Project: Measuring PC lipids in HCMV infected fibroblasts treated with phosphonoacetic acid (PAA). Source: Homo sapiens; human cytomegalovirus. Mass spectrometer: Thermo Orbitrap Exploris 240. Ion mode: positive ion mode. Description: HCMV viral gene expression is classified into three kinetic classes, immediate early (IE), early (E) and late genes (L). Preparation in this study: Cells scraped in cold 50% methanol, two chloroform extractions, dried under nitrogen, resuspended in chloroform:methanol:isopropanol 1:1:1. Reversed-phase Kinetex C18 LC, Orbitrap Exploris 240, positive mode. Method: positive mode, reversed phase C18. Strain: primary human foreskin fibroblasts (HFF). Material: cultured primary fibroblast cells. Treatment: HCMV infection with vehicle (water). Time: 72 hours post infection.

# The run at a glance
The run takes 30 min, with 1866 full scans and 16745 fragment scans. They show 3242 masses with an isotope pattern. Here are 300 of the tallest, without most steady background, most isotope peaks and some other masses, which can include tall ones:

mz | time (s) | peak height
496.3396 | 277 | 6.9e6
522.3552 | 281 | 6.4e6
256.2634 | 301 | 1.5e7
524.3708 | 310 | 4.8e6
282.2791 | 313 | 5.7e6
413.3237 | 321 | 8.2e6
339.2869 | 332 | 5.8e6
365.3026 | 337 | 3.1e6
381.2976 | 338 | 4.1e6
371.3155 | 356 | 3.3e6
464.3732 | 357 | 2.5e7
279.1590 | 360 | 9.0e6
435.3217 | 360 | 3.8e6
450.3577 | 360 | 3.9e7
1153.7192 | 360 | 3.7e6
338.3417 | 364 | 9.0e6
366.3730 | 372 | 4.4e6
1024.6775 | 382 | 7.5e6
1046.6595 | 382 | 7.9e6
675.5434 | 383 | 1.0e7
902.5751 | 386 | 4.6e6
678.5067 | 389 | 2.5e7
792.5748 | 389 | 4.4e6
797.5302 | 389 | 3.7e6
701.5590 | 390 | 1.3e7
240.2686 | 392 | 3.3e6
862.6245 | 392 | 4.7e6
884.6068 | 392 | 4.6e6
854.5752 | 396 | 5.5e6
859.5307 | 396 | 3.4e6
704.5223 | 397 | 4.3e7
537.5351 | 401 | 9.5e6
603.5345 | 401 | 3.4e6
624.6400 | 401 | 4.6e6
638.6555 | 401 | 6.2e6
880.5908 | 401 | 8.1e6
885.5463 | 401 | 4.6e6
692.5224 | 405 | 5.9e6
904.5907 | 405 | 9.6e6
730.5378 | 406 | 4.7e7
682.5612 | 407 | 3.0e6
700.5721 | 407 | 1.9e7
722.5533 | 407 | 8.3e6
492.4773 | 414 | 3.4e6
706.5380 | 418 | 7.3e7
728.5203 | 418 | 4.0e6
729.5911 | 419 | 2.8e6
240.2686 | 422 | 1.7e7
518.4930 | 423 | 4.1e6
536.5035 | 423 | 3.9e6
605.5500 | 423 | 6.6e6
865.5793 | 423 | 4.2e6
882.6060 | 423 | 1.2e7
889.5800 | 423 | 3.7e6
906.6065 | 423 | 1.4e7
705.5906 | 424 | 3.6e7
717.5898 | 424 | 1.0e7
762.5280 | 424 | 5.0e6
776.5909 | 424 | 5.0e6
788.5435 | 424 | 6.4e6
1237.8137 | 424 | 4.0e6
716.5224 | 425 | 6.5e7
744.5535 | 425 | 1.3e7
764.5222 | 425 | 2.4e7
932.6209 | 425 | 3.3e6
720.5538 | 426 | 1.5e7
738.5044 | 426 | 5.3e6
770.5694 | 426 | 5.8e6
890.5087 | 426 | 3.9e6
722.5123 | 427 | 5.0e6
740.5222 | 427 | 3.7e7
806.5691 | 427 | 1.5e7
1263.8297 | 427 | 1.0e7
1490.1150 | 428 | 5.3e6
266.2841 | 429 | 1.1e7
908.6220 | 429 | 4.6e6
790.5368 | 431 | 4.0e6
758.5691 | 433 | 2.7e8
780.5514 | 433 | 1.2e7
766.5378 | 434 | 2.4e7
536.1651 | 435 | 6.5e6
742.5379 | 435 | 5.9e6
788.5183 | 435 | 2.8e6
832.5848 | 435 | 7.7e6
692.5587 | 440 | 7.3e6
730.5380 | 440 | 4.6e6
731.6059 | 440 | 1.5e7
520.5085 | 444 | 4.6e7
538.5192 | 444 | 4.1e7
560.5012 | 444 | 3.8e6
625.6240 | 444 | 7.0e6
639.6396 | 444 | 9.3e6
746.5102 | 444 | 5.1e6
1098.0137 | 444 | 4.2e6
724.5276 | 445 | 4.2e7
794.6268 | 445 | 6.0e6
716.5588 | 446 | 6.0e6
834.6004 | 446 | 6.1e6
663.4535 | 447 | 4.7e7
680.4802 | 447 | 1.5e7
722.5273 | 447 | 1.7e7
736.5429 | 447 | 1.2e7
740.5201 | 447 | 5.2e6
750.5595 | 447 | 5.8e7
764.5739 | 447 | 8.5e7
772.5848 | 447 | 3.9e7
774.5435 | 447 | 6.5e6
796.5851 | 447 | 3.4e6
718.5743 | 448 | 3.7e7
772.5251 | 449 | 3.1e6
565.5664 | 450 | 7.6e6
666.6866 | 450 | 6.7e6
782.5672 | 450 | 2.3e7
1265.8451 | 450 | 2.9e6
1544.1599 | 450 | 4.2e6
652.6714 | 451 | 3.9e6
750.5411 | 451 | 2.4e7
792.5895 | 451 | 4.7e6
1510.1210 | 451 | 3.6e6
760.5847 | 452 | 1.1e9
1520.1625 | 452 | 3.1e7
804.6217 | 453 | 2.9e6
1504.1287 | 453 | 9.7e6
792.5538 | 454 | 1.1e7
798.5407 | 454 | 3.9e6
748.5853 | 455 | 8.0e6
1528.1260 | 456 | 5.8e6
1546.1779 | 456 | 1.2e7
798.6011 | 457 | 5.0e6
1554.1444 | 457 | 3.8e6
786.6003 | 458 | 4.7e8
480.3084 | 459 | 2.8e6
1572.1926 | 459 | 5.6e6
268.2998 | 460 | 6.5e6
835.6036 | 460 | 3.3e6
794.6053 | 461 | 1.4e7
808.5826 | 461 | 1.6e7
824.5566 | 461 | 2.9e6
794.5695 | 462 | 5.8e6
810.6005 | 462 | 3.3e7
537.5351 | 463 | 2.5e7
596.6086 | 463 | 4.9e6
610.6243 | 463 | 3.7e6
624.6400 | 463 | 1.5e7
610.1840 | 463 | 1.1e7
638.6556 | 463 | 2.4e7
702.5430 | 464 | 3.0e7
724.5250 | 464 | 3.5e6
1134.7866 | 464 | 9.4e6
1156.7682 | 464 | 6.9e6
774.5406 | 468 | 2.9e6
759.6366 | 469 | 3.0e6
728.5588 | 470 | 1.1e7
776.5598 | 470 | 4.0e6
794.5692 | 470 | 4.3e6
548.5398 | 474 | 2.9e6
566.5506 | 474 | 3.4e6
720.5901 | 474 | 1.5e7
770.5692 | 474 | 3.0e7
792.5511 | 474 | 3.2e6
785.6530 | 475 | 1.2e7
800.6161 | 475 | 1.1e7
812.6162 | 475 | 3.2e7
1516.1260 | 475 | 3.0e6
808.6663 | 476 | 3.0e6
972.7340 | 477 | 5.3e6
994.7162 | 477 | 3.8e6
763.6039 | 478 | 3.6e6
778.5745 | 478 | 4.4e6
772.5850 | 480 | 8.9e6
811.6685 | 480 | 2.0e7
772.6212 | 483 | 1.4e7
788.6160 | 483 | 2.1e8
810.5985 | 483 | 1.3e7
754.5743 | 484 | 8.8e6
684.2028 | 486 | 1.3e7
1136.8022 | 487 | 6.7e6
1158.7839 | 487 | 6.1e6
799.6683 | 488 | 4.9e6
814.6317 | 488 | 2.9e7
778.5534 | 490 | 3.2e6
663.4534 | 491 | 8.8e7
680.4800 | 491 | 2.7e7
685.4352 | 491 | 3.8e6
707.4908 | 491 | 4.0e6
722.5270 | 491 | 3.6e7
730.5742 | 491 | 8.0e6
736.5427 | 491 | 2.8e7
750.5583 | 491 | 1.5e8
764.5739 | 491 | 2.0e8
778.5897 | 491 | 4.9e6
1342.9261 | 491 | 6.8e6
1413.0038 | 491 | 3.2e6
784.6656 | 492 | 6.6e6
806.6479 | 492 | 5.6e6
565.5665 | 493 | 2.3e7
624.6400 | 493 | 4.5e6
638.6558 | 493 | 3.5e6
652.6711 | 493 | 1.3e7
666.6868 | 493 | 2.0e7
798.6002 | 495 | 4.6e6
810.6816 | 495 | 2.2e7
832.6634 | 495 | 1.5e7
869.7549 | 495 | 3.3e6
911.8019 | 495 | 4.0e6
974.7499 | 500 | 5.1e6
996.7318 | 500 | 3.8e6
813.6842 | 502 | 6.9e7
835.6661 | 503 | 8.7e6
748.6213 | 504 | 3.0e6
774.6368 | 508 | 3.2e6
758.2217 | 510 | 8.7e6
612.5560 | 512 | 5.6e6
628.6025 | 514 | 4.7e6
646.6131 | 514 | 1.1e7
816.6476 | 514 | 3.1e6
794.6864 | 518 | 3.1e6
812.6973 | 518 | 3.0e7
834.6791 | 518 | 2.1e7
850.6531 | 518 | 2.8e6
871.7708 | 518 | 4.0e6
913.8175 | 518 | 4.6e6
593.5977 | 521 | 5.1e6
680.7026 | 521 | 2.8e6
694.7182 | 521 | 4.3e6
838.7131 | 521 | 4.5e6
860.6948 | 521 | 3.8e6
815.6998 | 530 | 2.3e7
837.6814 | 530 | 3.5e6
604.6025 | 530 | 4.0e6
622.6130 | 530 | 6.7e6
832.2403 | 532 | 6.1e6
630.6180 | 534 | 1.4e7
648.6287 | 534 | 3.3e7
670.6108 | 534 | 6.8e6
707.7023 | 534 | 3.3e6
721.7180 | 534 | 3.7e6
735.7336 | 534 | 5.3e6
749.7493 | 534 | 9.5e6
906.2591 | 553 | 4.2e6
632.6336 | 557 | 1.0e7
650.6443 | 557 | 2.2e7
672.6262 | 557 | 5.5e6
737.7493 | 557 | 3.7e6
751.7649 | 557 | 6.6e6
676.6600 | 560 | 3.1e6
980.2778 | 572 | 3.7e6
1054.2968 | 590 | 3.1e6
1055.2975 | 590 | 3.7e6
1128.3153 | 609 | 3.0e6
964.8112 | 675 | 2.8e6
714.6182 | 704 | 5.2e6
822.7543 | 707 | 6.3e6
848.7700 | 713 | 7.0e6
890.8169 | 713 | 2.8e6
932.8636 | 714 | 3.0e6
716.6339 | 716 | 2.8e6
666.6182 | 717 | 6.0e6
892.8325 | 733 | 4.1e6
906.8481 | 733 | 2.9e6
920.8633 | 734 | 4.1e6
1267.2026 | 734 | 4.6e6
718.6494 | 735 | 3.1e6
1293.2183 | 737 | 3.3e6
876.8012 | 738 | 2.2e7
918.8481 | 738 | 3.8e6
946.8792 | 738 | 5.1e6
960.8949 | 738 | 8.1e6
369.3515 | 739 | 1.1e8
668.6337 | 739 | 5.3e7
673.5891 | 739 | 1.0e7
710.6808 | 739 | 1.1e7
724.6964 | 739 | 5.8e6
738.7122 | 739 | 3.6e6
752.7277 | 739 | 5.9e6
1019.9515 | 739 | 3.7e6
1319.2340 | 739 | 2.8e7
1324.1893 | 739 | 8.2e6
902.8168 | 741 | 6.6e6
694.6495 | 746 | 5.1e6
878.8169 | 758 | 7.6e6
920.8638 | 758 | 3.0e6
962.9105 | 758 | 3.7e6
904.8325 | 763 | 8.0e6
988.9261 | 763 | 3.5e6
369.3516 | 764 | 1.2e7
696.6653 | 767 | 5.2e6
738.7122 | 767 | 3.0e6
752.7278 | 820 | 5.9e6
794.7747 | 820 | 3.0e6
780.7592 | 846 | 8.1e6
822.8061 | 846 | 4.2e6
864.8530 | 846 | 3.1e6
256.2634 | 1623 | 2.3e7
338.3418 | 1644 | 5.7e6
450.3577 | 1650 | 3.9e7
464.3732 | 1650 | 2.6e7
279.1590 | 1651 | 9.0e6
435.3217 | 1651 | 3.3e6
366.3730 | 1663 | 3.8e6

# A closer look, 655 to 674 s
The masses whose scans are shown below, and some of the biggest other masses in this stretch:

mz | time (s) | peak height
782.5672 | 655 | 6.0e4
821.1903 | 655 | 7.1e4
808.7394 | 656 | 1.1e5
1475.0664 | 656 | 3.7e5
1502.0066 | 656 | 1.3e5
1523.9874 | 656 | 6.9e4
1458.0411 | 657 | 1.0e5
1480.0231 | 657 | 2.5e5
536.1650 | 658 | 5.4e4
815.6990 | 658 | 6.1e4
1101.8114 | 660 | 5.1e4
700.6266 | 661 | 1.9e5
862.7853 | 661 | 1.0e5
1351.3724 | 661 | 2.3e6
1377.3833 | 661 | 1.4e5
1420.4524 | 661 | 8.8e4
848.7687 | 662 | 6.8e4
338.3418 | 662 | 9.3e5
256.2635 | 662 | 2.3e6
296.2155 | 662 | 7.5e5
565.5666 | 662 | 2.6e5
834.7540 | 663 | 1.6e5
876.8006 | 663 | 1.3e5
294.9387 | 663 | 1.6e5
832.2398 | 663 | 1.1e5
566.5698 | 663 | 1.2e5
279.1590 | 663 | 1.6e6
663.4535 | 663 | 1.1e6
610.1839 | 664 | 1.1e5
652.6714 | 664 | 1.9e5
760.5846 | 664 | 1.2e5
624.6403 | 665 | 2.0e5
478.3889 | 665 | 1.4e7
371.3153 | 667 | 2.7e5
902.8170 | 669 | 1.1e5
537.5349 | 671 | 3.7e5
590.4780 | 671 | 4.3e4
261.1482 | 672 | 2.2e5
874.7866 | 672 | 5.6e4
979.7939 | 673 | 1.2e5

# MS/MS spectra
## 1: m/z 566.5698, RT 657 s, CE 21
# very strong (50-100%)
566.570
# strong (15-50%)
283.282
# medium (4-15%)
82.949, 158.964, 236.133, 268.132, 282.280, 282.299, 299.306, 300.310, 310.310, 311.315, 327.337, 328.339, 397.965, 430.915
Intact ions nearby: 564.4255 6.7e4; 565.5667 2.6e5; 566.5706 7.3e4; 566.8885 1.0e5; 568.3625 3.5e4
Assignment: The ion is C36H73N2O2+. The selected precursor is its M+1 isotope peak. The spectrum may be mixed.

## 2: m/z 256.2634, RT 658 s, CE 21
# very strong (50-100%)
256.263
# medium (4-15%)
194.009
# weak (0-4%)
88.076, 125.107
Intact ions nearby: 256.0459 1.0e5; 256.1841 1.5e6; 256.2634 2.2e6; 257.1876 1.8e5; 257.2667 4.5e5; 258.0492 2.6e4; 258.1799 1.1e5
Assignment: The ion is C16H34NO+. May be an in-source fragment.

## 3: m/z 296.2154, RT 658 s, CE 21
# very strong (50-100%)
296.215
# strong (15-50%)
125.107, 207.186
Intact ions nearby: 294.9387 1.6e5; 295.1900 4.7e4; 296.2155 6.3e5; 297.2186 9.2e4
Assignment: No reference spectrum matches. Formula candidates: C16H30N3S+ 0.80. Top candidate: [M+H]+ of C16H29N3S. Assuming C16H30N3S+: assigned product ions: 207.186 C13H23N2+, 125.107 C7H13N2+.

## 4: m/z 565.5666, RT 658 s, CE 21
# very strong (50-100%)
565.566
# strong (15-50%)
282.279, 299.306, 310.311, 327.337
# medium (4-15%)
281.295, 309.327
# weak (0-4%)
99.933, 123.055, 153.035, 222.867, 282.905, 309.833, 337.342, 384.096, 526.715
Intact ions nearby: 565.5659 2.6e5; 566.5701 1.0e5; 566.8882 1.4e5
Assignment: Likely N-[2-(hexadecanoylamino)ethyl]octadecanamide, CCCCCCCCCCCCCCCCCC(=O)NCCNC(=O)CCCCCCCCCCCCCCC or a close isomer (C36H72N2O2, [M+H]+).
Fragment ions: 281.295 C18H37N2+; 282.279 C18H36NO+; 299.306 C18H39N2O+; 309.327 C20H41N2+; 310.311 C20H40NO+; 327.337 C20H43N2O+; 565.566 precursor

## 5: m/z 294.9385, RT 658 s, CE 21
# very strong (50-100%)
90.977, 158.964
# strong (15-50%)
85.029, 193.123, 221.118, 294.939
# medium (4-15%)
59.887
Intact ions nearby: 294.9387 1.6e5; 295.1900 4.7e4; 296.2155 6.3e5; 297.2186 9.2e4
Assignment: Likely salt cluster ion.

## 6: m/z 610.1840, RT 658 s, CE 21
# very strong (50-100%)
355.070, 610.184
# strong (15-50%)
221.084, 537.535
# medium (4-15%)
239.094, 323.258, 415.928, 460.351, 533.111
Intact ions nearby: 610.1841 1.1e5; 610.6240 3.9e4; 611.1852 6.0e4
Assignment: Likely siloxane background ion. This scan alone may not settle the call.

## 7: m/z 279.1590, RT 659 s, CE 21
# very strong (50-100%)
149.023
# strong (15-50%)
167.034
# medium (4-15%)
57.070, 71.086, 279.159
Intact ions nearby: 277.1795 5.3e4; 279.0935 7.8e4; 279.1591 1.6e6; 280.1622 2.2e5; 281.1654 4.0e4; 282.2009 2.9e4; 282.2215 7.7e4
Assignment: Tentatively MEHP, CCCCC(CC)COC(=O)c1ccccc1C(=O)O (C16H22O4, [M+H]+). Likely class: Benzene and substituted derivatives.
Fragment ions: 57.070 C4H9+; 71.086 C5H11+; 149.023 C8H5O3+; 167.034 C8H7O4+; 279.159 precursor
Candidates for C16H22O4 [M+H]+, with the chance of each: 0.67 MEHP, CCCCC(CC)COC(=O)c1ccccc1C(=O)O; 0.04 Octyl hydrogen phthalate, CCCCCCCCOC(=O)c1ccccc1C(=O)O; 0.29 other

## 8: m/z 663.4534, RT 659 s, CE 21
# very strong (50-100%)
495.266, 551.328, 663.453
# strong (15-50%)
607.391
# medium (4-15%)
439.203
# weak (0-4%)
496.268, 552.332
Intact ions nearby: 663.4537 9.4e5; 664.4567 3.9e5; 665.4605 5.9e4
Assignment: [M+H]+ of C42H63O4P, probably Tris(2,4-di-tert-butylphenyl)phosphate, CC(C)(C)c1ccc(OP(=O)(Oc2ccc(C(C)(C)C)cc2C(C)(C)C)Oc2ccc(C(C)(C)C)cc2C(C)(C)C)c(C(C)(C)C)c1. Likely class: Organic phosphoric acids and derivatives.
Fragment ions: 439.203 C26H32O4P+; 495.266 C30H40O4P+; 551.328 C34H48O4P+; 607.391 C38H56O4P+ loss of C4H8; 663.453 precursor
Candidates for C42H63O4P [M+H]+, with the chance of each: 0.81 Tris(2,4-di-tert-butylphenyl)phosphate, CC(C)(C)c1ccc(OP(=O)(Oc2ccc(C(C)(C)C)cc2C(C)(C)C)Oc2ccc(C(C)(C)C)cc2C(C)(C)C)c(C(C)(C)C)c1; 0.19 other

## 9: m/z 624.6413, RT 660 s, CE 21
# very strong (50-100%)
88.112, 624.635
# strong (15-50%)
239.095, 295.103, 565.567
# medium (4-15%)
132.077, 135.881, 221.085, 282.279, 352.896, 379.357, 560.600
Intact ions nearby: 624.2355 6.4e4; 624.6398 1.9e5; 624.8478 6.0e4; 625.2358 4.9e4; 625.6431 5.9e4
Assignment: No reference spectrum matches. Formula candidates: C39H82N3O2+ 0.08. Precursor loses C3H9N to 565.567.

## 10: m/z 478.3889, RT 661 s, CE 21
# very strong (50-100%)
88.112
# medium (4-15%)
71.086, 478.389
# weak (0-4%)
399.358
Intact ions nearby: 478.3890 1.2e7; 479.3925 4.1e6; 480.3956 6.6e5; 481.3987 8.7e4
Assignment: Best ion formula, uncertain: C29H52NO4+.
Fragment ions: 71.086 C5H11+; 88.112 C5H14N+; 478.389 precursor

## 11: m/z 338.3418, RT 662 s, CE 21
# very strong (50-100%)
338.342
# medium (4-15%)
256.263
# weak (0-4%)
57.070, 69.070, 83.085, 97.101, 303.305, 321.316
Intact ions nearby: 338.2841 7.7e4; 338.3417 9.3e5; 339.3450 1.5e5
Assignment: Ion C22H44NO+, likely [M+H]+ of C22H43NO; structure open.
Fragment ions: 57.070 C4H9+; 69.070 C5H9+; 83.085 C6H11+; 97.101 C7H13+; 256.263 C16H34NO+ loss of C6H10; 303.305 C22H39+ loss of H2O + NH3; 321.316 C22H41O+ loss of NH3; 338.342 precursor
Candidates for C22H43NO [M+H]+, with the chance of each: 0.11 N-cyclohexylhexadecanamide, CCCCCCCCCCCCCCCC(=O)NC1CCCCC1; 0.89 other

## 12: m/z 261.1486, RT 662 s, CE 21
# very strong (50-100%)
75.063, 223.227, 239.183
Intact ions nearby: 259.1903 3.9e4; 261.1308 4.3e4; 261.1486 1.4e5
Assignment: Best ion formula, uncertain: C16H21O3+. This scan alone may not settle the call.

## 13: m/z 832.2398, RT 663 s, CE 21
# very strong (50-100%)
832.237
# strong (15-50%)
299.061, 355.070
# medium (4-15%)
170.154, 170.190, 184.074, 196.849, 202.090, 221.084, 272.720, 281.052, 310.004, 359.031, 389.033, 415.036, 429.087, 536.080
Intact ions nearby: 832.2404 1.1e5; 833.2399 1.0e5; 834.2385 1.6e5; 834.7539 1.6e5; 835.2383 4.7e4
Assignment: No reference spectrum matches. No confident formula.

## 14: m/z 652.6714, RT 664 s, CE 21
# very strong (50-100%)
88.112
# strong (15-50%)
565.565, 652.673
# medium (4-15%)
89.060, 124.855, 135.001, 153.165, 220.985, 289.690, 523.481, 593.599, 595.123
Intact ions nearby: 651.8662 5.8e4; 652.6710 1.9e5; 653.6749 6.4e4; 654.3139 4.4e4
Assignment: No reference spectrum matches. Formula candidates: C41H86N3O2+ 0.51. Assuming C41H86N3O2+: fragments: 593.599 C38H77N2O2+, 565.565 C36H73N2O2+, 88.112 C5H14N+. Precursor loses C3H9N to 593.599.

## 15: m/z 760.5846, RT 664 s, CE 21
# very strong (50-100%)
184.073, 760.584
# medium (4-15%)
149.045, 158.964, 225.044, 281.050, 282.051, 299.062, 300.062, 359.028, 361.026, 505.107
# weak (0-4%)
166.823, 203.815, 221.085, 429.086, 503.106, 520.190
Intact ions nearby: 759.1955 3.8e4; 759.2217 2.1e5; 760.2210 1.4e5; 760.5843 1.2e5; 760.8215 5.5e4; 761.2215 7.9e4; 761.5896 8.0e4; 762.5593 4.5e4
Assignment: Likely the lipid PC 34:1 (C42H82NO8P, [M+H]+). The spectrum may be mixed.
Fragment ions: 149.045 C5H9O5+; 184.073 C5H15NO4P+; 760.584 precursor

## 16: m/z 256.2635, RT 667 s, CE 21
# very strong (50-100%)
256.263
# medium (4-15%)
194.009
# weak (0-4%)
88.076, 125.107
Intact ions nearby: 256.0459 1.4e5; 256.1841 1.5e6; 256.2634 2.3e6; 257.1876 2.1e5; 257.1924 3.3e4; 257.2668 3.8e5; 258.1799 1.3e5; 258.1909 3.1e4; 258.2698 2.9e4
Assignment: The ion is C16H34NO+. May be an in-source fragment.

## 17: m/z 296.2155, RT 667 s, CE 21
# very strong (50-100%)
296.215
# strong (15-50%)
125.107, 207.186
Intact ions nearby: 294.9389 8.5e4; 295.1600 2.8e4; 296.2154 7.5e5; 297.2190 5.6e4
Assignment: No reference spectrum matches. Formula candidates: C16H30N3S+ 0.79. Top candidate: [M+H]+ of C16H29N3S. Assuming C16H30N3S+: fragment formulas: 207.186 C13H23N2+, 125.107 C7H13N2+.

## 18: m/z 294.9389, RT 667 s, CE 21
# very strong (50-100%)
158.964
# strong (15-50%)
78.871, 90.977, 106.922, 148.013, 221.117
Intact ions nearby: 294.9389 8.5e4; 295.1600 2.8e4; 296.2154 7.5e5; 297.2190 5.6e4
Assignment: Likely salt cluster ion.

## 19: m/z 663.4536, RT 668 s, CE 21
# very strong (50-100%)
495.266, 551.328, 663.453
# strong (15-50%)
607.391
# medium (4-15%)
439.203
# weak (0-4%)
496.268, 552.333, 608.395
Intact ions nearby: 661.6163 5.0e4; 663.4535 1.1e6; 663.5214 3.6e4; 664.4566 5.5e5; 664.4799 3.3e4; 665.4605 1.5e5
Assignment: [M+H]+ of C42H63O4P, probably Tris(2,4-di-tert-butylphenyl)phosphate, CC(C)(C)c1ccc(OP(=O)(Oc2ccc(C(C)(C)C)cc2C(C)(C)C)Oc2ccc(C(C)(C)C)cc2C(C)(C)C)c(C(C)(C)C)c1. Likely class: Organic phosphoric acids and derivatives.
Fragment ions: 439.203 C26H32O4P+; 495.266 C30H40O4P+; 551.328 C34H48O4P+; 607.391 C38H56O4P+ loss of C4H8; 663.453 precursor
Candidates for C42H63O4P [M+H]+, with the chance of each: 0.81 Tris(2,4-di-tert-butylphenyl)phosphate, CC(C)(C)c1ccc(OP(=O)(Oc2ccc(C(C)(C)C)cc2C(C)(C)C)Oc2ccc(C(C)(C)C)cc2C(C)(C)C)c(C(C)(C)C)c1; 0.19 other

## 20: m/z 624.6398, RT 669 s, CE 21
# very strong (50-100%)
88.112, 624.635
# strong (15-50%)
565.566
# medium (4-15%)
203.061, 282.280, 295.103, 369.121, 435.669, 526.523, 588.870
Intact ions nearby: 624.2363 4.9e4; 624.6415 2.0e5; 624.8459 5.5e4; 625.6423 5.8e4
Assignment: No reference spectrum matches. No confident formula. Precursor loses C3H9N to 565.566.

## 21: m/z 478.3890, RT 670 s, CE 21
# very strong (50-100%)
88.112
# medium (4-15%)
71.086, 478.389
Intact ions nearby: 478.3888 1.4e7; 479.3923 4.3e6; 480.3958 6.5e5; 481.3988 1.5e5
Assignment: Best ion formula, uncertain: C29H52NO4+. Likely class: Steroids and steroid derivatives.
Fragment ions: 71.086 C5H11+; 88.112 C5H14N+; 478.389 precursor

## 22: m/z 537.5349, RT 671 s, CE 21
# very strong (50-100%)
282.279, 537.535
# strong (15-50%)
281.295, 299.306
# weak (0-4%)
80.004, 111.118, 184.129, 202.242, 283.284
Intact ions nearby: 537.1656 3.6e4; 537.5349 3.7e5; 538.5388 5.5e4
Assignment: Likely N-[2-(hexadecanoylamino)ethyl]hexadecanamide, CCCCCCCCCCCCCCCC(=O)NCCNC(=O)CCCCCCCCCCCCCCC or a close isomer (C34H68N2O2, [M+H]+). Likely class: Fatty Acyls.
Fragment ions: 281.295 C18H37N2+; 282.279 C18H36NO+; 299.306 C18H39N2O+; 537.535 precursor

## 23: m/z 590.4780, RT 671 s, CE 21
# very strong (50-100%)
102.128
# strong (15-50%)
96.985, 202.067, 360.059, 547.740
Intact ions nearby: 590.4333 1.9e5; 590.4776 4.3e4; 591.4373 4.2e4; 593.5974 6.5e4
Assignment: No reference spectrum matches. Formula candidates: C36H64NO5+ 0.14. The spectrum may be mixed.

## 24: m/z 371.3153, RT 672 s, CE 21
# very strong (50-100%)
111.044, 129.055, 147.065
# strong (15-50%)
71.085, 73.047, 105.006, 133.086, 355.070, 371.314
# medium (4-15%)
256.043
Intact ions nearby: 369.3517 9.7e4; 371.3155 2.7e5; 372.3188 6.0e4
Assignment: [M+H]+ of C22H42O4, probably Di(2-ethylhexyl) adipate, CCCCC(CC)COC(=O)CCCCC(=O)OCC(CC)CCCC. Likely class: Fatty Acyls.
Fragment ions: 71.085 C5H11+; 111.044 C6H7O2+; 129.055 C6H9O3+; 147.065 C6H11O4+; 371.314 precursor
Candidates for C22H42O4 [M+H]+, with the chance of each: 0.87 Di(2-ethylhexyl) adipate, CCCCC(CC)COC(=O)CCCCC(=O)OCC(CC)CCCC; 0.03 Dioctyl adipate, CCCCCCCCOC(=O)CCCCC(=O)OCCCCCCCC; 0.10 other

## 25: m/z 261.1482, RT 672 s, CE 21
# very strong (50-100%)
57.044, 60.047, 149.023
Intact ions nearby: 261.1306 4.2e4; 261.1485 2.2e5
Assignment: Best ion formula, uncertain: C16H21O3+. Another ion of the same compound would help confirm this.

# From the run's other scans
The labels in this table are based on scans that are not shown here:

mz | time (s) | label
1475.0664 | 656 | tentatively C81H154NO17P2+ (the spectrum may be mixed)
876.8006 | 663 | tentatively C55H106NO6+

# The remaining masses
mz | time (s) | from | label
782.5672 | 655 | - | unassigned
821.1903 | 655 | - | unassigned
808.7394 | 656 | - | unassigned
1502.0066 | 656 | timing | probably [M+2Na-H]+ of the molecule that gives 1475.0664 (tentatively C81H150O17P2)
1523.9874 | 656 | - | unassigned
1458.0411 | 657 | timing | probably [M+H]+ of the molecule that gives 1475.0664 (tentatively C81H150O17P2)
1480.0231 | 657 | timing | probably [M+Na]+ of the molecule that gives 1475.0664 (tentatively C81H150O17P2)
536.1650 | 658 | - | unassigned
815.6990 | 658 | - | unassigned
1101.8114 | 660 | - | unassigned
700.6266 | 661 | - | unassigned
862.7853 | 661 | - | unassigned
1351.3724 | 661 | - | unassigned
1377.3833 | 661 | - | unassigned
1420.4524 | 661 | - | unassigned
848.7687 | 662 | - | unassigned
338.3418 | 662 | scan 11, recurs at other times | probably C22H43NO [M+H]+ (perhaps background, or a peak's tail)
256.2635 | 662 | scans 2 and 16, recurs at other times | probably C16H34NO+ (perhaps background, or a peak's tail)
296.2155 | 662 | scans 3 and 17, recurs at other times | unassigned (perhaps background, or a peak's tail)
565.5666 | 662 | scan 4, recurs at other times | likely N-[2-(hexadecanoylamino)ethyl]octadecanamide or an isomer, C36H72N2O2 [M+H]+, usually a lab contaminant (perhaps background, or a peak's tail)
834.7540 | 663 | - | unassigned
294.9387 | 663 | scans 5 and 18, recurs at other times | probably a salt cluster ion (perhaps background, or a peak's tail)
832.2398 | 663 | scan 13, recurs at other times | unassigned (perhaps background, or a peak's tail)
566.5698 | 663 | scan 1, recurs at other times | perhaps an isotope peak of C36H73N2O2+ (perhaps background, or a peak's tail)
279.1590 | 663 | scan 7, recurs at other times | tentatively MEHP, C16H22O4 [M+H]+, usually a lab contaminant (perhaps background, or a peak's tail)
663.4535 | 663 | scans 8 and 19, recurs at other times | likely Tris(2,4-di-tert-butylphenyl)phosphate, C42H63O4P [M+H]+, usually a lab contaminant (perhaps background, or a peak's tail)
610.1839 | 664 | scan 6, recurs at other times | probably a siloxane background ion (perhaps background, or a peak's tail)
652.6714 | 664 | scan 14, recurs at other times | unassigned (perhaps background, or a peak's tail)
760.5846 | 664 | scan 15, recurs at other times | likely PC 34:1, C42H82NO8P [M+H]+ (the spectrum may be mixed) (perhaps background, or a peak's tail)
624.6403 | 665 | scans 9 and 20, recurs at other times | unassigned (perhaps background, or a peak's tail)
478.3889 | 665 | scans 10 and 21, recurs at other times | tentatively C29H52NO4+ (perhaps background, or a peak's tail)
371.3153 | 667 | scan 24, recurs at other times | likely Di(2-ethylhexyl) adipate, C22H42O4 [M+H]+, usually a lab contaminant (perhaps background, or a peak's tail)
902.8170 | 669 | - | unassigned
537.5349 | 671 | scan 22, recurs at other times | likely N-[2-(hexadecanoylamino)ethyl]hexadecanamide or an isomer, C34H68N2O2 [M+H]+, usually a lab contaminant (perhaps background, or a peak's tail)
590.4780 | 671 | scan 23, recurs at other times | unassigned (perhaps background, or a peak's tail)
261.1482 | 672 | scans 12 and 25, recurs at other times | tentatively C16H21O3+ (perhaps background, or a peak's tail)
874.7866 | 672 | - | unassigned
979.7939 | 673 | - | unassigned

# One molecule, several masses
- At 656 s, 4 masses probably come from one molecule, C81H150O17P2: 1475.0664 [M+NH4]+, 1458.0411 [M+H]+, 1480.0231 [M+Na]+ and 1502.0066 [M+2Na-H]+.